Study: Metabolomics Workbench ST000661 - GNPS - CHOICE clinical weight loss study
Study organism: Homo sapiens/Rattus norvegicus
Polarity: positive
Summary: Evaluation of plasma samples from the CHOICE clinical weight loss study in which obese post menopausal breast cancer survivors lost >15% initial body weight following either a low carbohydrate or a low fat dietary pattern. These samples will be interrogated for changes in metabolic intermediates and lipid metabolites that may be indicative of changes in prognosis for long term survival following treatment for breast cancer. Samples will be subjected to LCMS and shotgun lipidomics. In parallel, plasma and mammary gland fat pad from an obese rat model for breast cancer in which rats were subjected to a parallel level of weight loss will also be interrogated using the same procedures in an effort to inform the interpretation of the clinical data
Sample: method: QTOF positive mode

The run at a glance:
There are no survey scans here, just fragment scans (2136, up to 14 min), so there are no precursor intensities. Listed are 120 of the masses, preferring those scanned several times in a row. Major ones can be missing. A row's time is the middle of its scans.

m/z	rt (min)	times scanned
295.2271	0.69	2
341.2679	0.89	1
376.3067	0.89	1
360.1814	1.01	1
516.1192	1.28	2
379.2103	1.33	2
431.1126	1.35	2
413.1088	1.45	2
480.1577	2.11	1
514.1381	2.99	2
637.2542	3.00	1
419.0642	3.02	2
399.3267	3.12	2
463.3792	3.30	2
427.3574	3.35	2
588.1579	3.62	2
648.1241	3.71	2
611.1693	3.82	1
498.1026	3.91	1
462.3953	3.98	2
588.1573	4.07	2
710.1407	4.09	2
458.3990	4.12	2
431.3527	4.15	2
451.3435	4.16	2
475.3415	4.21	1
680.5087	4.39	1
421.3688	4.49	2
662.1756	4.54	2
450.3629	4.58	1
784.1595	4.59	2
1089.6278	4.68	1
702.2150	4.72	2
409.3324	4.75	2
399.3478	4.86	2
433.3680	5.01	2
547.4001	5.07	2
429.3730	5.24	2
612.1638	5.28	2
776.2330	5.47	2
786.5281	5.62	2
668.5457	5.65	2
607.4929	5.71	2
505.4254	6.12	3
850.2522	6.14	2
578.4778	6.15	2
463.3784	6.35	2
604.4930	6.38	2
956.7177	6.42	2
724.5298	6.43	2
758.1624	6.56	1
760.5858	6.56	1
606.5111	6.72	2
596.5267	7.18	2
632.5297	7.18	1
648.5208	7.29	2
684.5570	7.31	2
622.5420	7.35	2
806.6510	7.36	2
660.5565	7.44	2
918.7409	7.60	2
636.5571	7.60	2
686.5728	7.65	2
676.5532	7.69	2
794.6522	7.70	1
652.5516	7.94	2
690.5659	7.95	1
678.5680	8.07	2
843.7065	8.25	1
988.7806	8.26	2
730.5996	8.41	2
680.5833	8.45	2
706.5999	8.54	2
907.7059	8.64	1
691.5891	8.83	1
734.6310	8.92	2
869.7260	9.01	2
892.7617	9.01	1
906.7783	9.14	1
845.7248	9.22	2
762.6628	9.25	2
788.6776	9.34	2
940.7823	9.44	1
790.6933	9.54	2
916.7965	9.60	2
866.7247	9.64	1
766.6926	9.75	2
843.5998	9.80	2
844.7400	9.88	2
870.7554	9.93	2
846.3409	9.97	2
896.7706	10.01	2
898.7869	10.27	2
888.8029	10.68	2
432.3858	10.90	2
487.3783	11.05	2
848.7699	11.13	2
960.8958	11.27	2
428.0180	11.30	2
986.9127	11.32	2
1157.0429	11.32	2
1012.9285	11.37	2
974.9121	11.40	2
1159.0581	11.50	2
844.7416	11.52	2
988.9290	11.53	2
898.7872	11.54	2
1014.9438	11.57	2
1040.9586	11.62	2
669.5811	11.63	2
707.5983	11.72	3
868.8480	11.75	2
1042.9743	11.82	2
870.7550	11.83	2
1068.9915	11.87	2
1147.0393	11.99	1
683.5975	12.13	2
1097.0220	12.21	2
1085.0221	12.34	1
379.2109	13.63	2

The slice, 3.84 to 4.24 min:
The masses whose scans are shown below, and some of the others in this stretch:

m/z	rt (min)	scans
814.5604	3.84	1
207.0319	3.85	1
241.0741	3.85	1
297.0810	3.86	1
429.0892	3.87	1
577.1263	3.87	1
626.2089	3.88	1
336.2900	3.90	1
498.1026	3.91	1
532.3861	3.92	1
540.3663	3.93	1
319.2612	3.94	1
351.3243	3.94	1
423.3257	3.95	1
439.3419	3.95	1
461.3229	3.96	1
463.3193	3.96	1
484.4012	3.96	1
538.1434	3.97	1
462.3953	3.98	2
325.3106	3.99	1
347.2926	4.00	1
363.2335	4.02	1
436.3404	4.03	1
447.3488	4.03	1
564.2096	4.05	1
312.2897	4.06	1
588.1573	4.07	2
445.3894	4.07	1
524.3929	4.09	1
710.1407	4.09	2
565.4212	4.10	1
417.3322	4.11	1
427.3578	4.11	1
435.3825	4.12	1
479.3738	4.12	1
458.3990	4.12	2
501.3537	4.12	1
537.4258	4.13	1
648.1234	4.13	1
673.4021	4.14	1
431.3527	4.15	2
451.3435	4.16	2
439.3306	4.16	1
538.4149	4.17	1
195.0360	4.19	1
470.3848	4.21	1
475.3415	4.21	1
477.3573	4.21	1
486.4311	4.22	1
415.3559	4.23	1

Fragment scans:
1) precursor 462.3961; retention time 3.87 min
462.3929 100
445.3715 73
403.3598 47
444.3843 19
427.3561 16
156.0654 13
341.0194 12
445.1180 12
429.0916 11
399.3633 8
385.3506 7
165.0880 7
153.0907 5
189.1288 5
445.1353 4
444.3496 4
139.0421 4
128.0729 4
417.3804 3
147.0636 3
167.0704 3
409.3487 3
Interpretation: Tentative composition C29H52NO3+. This scan alone may not settle the call.

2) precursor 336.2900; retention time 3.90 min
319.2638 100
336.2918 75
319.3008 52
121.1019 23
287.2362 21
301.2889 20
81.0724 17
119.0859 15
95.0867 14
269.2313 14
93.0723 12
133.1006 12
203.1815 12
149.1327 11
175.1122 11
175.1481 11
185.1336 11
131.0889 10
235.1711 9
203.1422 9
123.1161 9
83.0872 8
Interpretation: Ion formula C21H38NO2+; adduct and structure open. This scan alone may not settle the call.
Chance of each structure for C21H34O2 [M+NH4]+:
- 3alpha-hydroxy-5alpha-pregnan-20-one, CC(=O)C1CCC2C3CCC4CC(O)CCC4(C)C3CCC12C 0.10
- COC(=O)C1(C)CCCC2(C)C3CCC(C(C)C)CC3=CCC12 0.07
- CC(=O)OC1CCC2C3CCC4CCCCC4(C)C3CCC12C 0.04
- not listed 0.79
Peak formulas, by exact mass:
- 119.0859 C9H11+
- 121.1019 C9H13+
- 123.1161 C9H15+
- 133.1006 C10H13+
- 149.1327 C11H17+
- 175.1122 C12H15O+
- 175.1481 C13H19+
- 235.1711 C15H23O2+
- 287.2362 C20H31O+
- 319.2638 C21H35O2+ (NH3 lost)
- 336.2918 precursor

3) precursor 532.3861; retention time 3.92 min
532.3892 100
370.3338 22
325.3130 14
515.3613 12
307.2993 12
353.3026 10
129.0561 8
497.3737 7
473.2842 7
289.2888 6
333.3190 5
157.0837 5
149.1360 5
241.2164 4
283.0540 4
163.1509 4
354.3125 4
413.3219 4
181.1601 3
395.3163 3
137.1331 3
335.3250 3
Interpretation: Precursor loses NH3 to 515.3613, C6H10O5 to 370.3338. Small ions: 137.1331 C10H17+.

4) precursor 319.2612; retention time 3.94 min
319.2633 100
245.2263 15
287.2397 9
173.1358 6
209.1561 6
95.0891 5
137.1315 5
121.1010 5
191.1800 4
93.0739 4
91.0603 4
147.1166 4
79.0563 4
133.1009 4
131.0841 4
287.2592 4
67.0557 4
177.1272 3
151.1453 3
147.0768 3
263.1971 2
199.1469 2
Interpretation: Tentative composition C21H35O2+. This scan alone may not settle the call.

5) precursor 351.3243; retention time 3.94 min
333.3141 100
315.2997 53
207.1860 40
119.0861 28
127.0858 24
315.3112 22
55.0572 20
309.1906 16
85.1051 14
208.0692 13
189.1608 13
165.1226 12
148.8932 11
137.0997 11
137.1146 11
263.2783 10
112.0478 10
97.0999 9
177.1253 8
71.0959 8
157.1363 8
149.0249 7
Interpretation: Precursor loses H2O to 333.3141. Small ions: 119.0861 C9H11+.

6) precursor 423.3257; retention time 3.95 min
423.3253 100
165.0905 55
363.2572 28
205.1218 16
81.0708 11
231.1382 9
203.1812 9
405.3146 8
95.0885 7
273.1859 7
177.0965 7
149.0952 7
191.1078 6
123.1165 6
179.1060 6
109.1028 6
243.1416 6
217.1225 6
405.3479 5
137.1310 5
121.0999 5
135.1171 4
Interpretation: Tentative composition C29H43O2+. Likely class: Prenol lipids.
Chance of each structure:
- CC(C)=CCCC(C)=CC=CC(C)=CCCC1(C)CCc2c(C)c(O)c(C)c(C)c2O1 as [M+H]+ 0.24
- Vatiquinone, CC(C)=CCCC(C)=CCCC(C)=CCCC(C)(O)CCC1=C(C)C(=O)C(C)=C(C)C1=O as [M+H-H2O]+ 0.06
- CC(C=CC1C(C)CCCC1(C)C)=CC=CC1(C)CCc2c(C)c(O)c(C)c(C)c2O1 as [M+H]+ 0.04
- not listed 0.66
Peak formulas, by exact mass:
- 81.0708 C6H9+
- 123.1165 C9H15+
- 135.1171 C10H15+
- 165.0905 C10H13O2+
- 179.1060 C11H15O2+
- 191.1078 C12H15O2+
- 205.1218 C13H17O2+
- 217.1225 C14H17O2+
- 231.1382 C15H19O2+
- 273.1859 C18H25O2+
- 405.3146 C29H41O+ (H2O lost)
- 423.3253 precursor

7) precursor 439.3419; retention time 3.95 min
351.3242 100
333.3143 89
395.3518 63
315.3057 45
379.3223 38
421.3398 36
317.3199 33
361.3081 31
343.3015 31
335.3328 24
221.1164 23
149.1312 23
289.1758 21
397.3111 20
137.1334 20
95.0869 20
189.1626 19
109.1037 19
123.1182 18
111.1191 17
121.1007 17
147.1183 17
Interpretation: Precursor loses CO2 to 395.3518, C2H4O2 to 379.3223. Small ions: 137.1334 C10H17+, 121.1007 C9H13+.

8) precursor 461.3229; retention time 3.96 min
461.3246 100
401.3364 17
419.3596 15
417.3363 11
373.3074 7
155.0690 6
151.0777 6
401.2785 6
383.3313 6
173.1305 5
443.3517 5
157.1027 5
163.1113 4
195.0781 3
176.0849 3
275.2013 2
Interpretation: Ion formula C26H46NaO5+; adduct and structure open. Another ion of the same compound would help confirm this.

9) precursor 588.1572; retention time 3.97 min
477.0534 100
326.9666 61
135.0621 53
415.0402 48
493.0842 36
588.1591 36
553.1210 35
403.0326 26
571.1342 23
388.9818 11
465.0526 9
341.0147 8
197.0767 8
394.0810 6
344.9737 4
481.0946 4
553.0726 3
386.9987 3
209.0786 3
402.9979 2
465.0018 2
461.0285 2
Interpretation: Precursor loses H2O + NH3 to 553.1210.

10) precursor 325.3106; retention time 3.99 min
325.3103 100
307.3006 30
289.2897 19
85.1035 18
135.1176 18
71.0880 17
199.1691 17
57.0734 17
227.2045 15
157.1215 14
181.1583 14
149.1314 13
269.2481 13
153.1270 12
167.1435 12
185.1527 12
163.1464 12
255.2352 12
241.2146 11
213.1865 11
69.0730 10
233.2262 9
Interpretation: A weak lead: FA 21:1, C21H40O2, [M+H]+.

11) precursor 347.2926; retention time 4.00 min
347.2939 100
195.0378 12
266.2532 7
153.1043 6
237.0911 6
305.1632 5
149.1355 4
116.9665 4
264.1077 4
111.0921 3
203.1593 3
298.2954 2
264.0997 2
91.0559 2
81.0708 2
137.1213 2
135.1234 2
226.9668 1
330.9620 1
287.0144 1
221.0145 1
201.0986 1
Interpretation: Appears at about the same time as scan 10, and together they fit one molecule, C21H40O2, as [M+H]+ there and [M+Na]+ here. So this ion is probably C21H40NaO2+.

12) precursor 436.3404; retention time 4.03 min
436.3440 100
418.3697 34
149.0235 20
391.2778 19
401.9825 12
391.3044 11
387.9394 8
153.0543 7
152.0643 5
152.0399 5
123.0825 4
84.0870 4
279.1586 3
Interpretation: Ion formula C26H46NO4+; adduct and structure open. This scan alone may not settle the call.

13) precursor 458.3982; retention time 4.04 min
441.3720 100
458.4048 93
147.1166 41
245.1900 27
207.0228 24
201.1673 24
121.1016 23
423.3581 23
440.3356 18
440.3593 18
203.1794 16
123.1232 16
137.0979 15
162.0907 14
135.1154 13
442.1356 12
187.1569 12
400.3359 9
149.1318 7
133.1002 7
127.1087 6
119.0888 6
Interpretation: Precursor loses NH3 to 441.3720. Tentative formulas, best first: C30H52NO2+ 0.80. Top candidate: [M+H]+ of C30H51NO2. If C30H52NO2+: assigned product ions: 441.3720 C30H49O2+, 245.1900 C17H25O+, 203.1794 C15H23+, 162.0907 C10H12NO+, 149.1318 C11H17+, 147.1166 C11H15+, 121.1016 C9H13+.

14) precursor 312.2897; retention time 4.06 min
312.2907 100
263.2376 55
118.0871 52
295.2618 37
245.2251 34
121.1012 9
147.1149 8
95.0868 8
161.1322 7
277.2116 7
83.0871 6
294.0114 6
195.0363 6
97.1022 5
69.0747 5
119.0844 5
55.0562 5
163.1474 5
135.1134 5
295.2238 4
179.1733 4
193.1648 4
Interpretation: Tentative composition C19H38NO2+. This scan alone may not settle the call.
Peak formulas, by exact mass:
- 97.1022 C7H13+
- 118.0871 C5H12NO2+
- 121.1012 C9H13+
- 161.1322 C12H17+
- 263.2376 C18H31O+
- 312.2907 precursor

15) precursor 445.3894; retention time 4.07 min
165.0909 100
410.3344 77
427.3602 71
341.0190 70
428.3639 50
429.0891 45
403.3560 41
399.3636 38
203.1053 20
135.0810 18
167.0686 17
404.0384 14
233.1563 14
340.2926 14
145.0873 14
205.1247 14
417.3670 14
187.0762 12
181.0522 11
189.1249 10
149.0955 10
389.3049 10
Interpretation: Precursor loses NH3 to 428.3639. Small ions: 135.0810 C9H11O+.

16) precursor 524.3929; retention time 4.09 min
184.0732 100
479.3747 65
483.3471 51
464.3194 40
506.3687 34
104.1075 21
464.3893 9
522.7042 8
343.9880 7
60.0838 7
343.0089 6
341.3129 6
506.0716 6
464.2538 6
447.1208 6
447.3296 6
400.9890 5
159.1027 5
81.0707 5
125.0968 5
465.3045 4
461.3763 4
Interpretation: Small ions: 159.1027 C8H15O3+, 104.1075 C5H14NO+. Possible markers: 104.1075 (choline).

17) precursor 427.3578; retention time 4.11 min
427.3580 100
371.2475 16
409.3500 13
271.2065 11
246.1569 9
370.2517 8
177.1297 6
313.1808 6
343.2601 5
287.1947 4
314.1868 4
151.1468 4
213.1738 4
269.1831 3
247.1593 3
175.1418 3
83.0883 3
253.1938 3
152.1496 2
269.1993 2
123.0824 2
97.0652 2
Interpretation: Tentative composition C29H47O2+.

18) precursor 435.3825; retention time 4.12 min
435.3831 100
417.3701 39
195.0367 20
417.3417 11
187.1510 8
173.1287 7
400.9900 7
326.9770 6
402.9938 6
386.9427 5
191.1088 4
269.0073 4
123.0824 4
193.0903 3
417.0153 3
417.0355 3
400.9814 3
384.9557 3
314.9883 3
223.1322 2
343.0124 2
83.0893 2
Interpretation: Tentative composition C28H51O3+. This scan alone may not settle the call.

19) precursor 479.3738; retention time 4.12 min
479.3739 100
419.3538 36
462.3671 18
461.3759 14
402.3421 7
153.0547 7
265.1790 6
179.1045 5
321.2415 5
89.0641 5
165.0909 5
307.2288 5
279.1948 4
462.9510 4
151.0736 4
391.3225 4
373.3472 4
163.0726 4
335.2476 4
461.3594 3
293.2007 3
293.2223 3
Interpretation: Likely formula C29H50O5 ([M+H]+, ion C29H51O5+). This scan alone may not settle the call.
Peak formulas, by exact mass:
- 153.0547 C8H9O3+
- 165.0909 C10H13O2+
- 265.1790 C16H25O3+
- 279.1948 C17H27O3+
- 307.2288 C19H31O3+
- 321.2415 C20H33O3+
- 373.3472 C26H45O+
- 391.3225 C25H43O3+ (C4H8O2 lost)
- 419.3538 C27H47O3+ (C2H4O2 lost)
- 479.3739 precursor

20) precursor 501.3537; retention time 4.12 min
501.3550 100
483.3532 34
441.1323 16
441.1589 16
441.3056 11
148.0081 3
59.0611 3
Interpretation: Comes out with scan 19, and the two masses fit one molecule, C29H50O5, as [M+H]+ there and [M+Na]+ here. So this ion is probably C29H50NaO5+.

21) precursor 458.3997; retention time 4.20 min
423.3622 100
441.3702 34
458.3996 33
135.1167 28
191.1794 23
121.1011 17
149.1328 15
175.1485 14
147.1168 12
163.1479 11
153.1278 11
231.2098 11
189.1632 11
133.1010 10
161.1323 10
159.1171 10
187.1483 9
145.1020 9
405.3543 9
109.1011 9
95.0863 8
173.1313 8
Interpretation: Likely formula C30H48O2 ([M+NH4]+, ion C30H52NO2+).
Peak formulas, by exact mass:
- 95.0863 C7H11+
- 109.1011 C8H13+
- 121.1011 C9H13+
- 133.1010 C10H13+
- 135.1167 C10H15+
- 145.1020 C11H13+
- 147.1168 C11H15+
- 149.1328 C11H17+
- 153.1278 C10H17O+
- 159.1171 C12H15+
- 161.1323 C12H17+
- 163.1479 C12H19+
- 175.1485 C13H19+
- 187.1483 C14H19+
- 189.1632 C14H21+
- 191.1794 C14H23+
- 231.2098 C17H27+
- 405.3543 C30H45+ (2 H2O + NH3 lost)
- 423.3622 C30H47O+ (H2O + NH3 lost)
- 458.3996 precursor

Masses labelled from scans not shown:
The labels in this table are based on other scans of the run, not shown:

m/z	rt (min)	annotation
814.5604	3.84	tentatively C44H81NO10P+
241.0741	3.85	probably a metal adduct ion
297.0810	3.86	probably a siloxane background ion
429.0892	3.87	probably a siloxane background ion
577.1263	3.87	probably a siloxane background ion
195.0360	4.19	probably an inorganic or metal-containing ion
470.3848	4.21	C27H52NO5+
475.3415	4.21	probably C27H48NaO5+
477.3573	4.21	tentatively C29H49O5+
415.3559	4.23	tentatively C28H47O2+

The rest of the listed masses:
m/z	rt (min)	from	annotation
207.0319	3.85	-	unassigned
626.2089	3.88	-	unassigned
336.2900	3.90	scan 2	probably C21H38NO2+
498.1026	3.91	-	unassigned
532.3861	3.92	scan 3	unassigned
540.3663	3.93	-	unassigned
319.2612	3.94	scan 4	tentatively C21H35O2+
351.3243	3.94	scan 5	unassigned
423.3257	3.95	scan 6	tentatively C29H43O2+
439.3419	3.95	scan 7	unassigned
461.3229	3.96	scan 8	probably C26H46NaO5+
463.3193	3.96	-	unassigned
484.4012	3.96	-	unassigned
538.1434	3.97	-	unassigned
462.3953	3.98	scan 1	tentatively C29H52NO3+
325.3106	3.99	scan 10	tentatively FA 21:1, C21H40O2 [M+H]+
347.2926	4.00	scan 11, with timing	probably [M+Na]+ of the molecule that gives 325.3106 (tentatively FA 21:1)
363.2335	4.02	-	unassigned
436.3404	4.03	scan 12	probably C26H46NO4+
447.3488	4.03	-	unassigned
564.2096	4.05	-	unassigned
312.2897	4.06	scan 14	tentatively C19H38NO2+
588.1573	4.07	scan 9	unassigned
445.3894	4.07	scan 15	unassigned
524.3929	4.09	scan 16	unassigned
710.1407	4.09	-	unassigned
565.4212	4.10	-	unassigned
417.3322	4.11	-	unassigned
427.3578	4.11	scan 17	tentatively C29H47O2+
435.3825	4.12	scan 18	tentatively C28H51O3+
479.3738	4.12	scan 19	probably C29H50O5 [M+H]+
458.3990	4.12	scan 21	probably C30H48O2 [M+NH4]+
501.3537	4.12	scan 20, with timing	probably [M+Na]+ of the molecule that gives 479.3738 (C29H50O5)
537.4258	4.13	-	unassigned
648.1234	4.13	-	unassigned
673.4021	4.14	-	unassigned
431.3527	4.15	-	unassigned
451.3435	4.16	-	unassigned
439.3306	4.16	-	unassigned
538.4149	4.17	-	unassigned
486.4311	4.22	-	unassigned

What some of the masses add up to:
- At 3.99 min, 2 masses probably come from one molecule, tentatively FA 21:1 (C21H40O2): 325.3106 [M+H]+ and 347.2926 [M+Na]+.
- At 4.12 min, 2 masses probably come from one molecule, C29H50O5: 479.3738 [M+H]+ and 501.3537 [M+Na]+.